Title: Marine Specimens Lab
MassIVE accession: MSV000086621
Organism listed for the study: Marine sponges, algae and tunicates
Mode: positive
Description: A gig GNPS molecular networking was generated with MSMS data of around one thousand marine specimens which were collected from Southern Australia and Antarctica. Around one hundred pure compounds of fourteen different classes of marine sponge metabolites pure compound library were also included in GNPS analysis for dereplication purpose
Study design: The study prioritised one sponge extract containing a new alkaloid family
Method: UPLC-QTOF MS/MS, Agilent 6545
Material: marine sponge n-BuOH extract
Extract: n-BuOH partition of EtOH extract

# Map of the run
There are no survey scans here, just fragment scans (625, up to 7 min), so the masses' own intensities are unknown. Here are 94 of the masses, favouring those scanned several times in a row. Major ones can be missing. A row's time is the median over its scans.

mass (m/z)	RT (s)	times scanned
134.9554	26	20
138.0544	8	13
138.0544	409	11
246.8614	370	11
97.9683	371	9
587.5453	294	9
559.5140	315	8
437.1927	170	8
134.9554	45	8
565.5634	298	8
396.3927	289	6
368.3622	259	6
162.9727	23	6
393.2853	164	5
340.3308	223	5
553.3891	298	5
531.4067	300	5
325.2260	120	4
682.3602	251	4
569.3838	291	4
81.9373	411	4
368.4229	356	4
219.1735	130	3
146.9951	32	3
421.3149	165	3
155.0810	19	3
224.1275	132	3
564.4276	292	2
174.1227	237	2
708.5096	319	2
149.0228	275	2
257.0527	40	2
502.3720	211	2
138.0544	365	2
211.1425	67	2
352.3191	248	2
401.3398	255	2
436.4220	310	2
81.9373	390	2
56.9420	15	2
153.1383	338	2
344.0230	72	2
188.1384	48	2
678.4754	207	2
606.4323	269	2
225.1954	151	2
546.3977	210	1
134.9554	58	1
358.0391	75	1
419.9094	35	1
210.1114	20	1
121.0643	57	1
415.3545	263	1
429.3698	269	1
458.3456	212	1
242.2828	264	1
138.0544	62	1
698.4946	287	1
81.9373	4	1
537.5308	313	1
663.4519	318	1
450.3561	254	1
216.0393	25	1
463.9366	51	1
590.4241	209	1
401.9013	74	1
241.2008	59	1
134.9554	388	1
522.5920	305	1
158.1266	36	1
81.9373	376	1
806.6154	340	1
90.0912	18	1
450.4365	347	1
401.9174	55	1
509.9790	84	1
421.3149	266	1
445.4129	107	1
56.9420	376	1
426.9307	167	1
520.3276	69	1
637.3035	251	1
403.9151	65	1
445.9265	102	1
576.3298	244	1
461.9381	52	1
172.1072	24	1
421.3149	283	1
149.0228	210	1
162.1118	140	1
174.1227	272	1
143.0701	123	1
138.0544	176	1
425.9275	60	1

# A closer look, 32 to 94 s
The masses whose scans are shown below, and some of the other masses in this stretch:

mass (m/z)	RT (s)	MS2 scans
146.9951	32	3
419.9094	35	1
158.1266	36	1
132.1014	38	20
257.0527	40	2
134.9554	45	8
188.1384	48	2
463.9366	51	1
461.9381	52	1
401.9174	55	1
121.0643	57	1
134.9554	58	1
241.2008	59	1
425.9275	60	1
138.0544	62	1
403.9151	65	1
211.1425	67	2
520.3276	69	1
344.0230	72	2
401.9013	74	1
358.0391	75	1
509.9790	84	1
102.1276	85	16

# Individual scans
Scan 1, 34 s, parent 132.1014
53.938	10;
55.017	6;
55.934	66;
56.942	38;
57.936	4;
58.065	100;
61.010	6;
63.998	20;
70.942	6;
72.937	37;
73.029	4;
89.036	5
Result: C6H14NO2+; most likely C6H13NO2 as [M+H]+. No structure assigned. Some main peaks are unassigned, so the spectrum may be mixed.

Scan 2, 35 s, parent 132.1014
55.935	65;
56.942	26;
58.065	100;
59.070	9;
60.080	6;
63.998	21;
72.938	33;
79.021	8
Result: C6H14NO2+; most likely C6H13NO2 as [M+H]+. No structure assigned. Some main peaks are unassigned, so the spectrum may be mixed.

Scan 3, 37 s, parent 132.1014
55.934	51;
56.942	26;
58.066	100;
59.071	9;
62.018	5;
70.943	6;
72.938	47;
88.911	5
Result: C6H14NO2+; most likely C6H13NO2 as [M+H]+. No structure assigned. Some main peaks are unassigned, so the spectrum may be mixed.

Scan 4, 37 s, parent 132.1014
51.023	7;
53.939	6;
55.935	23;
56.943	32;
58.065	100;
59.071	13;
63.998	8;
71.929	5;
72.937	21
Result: C6H14NO2+; most likely C6H13NO2 as [M+H]+. No structure assigned. Likely class: Carboxylic acids and derivatives.
Peak assignments: 58.065 C3H8N+ loss of C3H6O2 | 51.023 C4H3+

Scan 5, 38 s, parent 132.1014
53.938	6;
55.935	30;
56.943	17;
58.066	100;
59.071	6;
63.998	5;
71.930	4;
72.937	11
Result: C6H14NO2+; most likely C6H13NO2 as [M+H]+. No structure assigned.
Peak assignments: 58.066 C3H8N+ loss of C3H6O2

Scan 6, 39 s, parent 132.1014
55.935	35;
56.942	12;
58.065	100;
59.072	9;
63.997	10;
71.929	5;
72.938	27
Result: C6H14NO2+; most likely C6H13NO2 as [M+H]+. No structure assigned.
Peak assignments: 58.065 C3H8N+ loss of C3H6O2

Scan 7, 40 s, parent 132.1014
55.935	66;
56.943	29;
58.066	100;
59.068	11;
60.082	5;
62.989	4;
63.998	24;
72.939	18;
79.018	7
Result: C6H14NO2+; most likely C6H13NO2 as [M+H]+. No structure assigned. Some main peaks are unassigned, so the spectrum may be mixed.

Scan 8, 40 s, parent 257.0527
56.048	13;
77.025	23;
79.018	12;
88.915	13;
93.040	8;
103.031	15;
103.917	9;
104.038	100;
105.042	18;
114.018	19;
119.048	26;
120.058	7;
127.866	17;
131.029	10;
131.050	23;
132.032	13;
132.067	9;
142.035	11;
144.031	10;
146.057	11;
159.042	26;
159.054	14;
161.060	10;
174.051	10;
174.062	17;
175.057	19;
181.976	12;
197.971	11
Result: By mass alone: 114.018 C4H4NO3+, 79.018 C5H3O+. Formula: undetermined. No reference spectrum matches.

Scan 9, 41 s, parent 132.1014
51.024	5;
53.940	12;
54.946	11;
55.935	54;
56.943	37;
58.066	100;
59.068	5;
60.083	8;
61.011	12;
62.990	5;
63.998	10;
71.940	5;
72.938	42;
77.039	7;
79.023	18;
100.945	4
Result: Ion formula probably C6H14NO2+. A better scan would help confirm this. Some main peaks are unassigned, so the spectrum may be mixed.

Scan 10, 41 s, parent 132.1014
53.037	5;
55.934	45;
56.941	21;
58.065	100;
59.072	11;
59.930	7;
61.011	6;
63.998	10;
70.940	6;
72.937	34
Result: C6H14NO2+; most likely C6H13NO2 as [M+H]+. No structure assigned. Likely class: Carboxylic acids and derivatives.
Peak assignments: 58.065 C3H8N+ loss of C3H6O2

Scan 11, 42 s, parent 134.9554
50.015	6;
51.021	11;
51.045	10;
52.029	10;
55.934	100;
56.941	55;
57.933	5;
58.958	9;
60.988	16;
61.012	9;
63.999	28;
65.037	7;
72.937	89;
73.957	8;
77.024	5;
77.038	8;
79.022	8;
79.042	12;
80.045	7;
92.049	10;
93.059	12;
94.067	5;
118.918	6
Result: Probably not a sample metabolite as such: iron adduct ion, FeC2H7OS+.

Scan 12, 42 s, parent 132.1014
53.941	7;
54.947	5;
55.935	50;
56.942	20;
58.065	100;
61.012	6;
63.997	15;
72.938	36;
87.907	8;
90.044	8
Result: C6H14NO2+; most likely C6H13NO2 as [M+H]+. No structure assigned. Some main peaks are unassigned, so the spectrum may be mixed.

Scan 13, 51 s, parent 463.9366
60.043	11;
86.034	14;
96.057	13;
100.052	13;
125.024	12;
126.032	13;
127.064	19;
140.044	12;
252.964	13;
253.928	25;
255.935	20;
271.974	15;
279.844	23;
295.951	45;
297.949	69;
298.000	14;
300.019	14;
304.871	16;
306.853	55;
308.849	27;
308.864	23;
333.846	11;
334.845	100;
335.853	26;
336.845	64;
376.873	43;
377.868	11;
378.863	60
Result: By mass alone: 140.044 C5H6N3O2+, 60.043 C2H6NO+. Formula: undetermined. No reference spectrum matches.

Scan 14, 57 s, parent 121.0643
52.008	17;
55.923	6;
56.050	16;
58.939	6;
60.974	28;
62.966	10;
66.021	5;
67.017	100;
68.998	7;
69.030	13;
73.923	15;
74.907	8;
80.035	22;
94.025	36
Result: Ion formula probably C8H9O+. Some main peaks are unassigned, so the spectrum may be mixed.

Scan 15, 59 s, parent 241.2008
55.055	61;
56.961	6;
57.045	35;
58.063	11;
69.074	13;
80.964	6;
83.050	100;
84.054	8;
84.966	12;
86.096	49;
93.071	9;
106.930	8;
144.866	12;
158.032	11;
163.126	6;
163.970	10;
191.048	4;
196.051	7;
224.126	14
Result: By mass alone: 86.096 C5H12N+, 57.045 C2H5N2+, 55.055 C4H7+. Often a marker: 86.096 (leucine or isoleucine immonium); isomers are possible. Ranked ion formulas (unconfirmed): C12H25N4O+, score 0.10. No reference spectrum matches.

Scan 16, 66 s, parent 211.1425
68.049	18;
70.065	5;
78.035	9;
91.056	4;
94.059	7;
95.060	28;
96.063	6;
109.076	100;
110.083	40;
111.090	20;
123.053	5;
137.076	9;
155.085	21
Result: C11H19N2O2+; most likely C11H18N2O2 as [M+H]+. No structure assigned.
Peak assignments: 109.076 C6H9N2+ | 95.060 C5H7N2+ | 78.035 C5H4N+ | 70.065 C4H8N+ | 68.049 C4H6N+

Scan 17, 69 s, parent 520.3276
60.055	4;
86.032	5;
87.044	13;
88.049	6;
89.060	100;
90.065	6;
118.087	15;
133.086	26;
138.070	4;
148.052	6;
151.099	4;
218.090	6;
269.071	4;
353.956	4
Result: [M+NH4]+ of C22H46O12, probably undecaethylene glycol, OCCOCCOCCOCCOCCOCCOCCOCCOCCOCCOCCO.
Peak assignments: 133.086 C6H13O3+ (piece *CCOCCOCCO) | 89.060 C4H9O2+ (piece *CCOCCO) | 87.044 C4H7O2+
Chance of each structure for C22H46O12 [M+NH4]+: 0.83 undecaethylene glycol, OCCOCCOCCOCCOCCOCCOCCOCCOCCOCCOCCO | 0.17 none of these

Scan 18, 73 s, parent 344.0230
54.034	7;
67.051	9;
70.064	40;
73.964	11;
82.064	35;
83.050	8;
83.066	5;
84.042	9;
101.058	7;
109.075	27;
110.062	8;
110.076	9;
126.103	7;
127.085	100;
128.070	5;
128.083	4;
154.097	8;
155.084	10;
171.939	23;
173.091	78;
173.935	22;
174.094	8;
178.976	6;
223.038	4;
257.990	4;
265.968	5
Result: [M+H]+ of C12H14BrN3O4; best candidate, uncertain: manzacidin A, CC1(COC(=O)c2cc(Br)c[nH]2)CC(C(=O)O)N=CN1.
Peak assignments: 173.091 C7H13N2O3+ | 171.939 C5H3BrNO+ | 154.097 C7H12N3O+ | 128.070 C6H10NO2+ | 127.085 C6H11N2O+ | 126.103 C6H12N3+ | 109.075 C6H9N2+ | 83.050 C5H7O+ | 82.064 C5H8N+ | 70.064 C4H8N+ | 54.034 C3H4N+
Chance of each structure for C12H14BrN3O4 [M+H]+: 0.59 manzacidin A, CC1(COC(=O)c2cc(Br)c[nH]2)CC(C(=O)O)N=CN1 | 0.04 CC1(COC(=O)c2ccc(Br)[nH]2)CC(C(=O)O)N=CN1 | 0.37 none of these

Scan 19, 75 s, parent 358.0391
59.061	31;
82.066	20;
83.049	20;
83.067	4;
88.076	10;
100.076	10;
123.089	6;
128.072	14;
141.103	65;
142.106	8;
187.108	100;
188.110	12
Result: Ranked ion formulas (unconfirmed): C10H14N3NaO8P+, score 0.70. Top candidate: [M+Na]+ of C10H14N3O8P. If C10H14N3NaO8P+: peaks explained: 141.103 C7H13N2O+, 128.072 C6H10NO2+, 100.076 C5H10NO+, 88.076 C4H10NO+, 83.049 C5H7O+, 82.066 C5H8N+, 59.061 C2H7N2+. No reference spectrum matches.

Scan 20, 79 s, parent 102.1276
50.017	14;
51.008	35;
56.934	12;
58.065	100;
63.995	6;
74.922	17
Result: C6H16N+; most likely C6H15N as [M+H]+. No structure assigned. Likely class: Organonitrogen compounds.
Peak assignments: 58.065 C3H8N+ loss of C3H8
Chance of each structure for C6H15N [M+H]+: 0.43 Triethylamine, CCN(CC)CC | 0.08 1,3-Dimethylbutylamine, CC(C)CC(C)N | 0.06 N,N-dimethylbutylamine, CCCCN(C)C | 0.05 hexylamine, CCCCCCN | 0.38 none of these

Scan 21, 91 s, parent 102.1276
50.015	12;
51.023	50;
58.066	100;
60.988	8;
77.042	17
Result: C6H16N+; most likely C6H15N as [M+H]+. No structure assigned.
Peak assignments: 58.066 C3H8N+ loss of C3H8
Chance of each structure for C6H15N [M+H]+: 0.38 Triethylamine, CCN(CC)CC | 0.10 1,3-Dimethylbutylamine, CC(C)CC(C)N | 0.07 N,N-dimethylbutylamine, CCCCN(C)C | 0.45 none of these

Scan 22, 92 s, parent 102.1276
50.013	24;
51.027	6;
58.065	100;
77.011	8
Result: C6H16N+; most likely C6H15N as [M+H]+. No structure assigned. Likely class: Organonitrogen compounds.
Peak assignments: 58.065 C3H8N+ loss of C3H8
Chance of each structure for C6H15N [M+H]+: 0.38 Triethylamine, CCN(CC)CC | 0.10 Dipropylamine, CCCNCCC | 0.09 1,3-Dimethylbutylamine, CC(C)CC(C)N | 0.08 N,N-dimethylbutylamine, CCCCN(C)C | 0.35 none of these

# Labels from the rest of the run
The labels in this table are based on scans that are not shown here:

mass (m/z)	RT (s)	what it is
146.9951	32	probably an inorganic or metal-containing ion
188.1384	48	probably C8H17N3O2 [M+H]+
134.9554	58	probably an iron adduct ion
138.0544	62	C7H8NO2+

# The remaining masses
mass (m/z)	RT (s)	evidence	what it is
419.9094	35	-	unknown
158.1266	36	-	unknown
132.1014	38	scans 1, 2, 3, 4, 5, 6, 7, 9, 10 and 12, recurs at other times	probably C6H13NO2 [M+H]+ (the spectrum may be mixed) (perhaps background, or a peak's tail)
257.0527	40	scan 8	unknown
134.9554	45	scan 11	probably an iron adduct ion
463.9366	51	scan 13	unknown
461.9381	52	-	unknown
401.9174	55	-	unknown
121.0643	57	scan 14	tentatively C8H9O+ (the spectrum may be mixed)
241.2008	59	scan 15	unknown
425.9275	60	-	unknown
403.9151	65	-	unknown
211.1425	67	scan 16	probably C11H18N2O2 [M+H]+
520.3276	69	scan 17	likely undecaethylene glycol, C22H46O12 [M+NH4]+, usually a lab contaminant
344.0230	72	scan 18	tentatively manzacidin A, C12H14BrN3O4 [M+H]+
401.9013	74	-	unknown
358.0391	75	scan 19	unknown
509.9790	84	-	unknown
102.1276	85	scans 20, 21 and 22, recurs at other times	probably C6H15N [M+H]+ (perhaps background, or a peak's tail)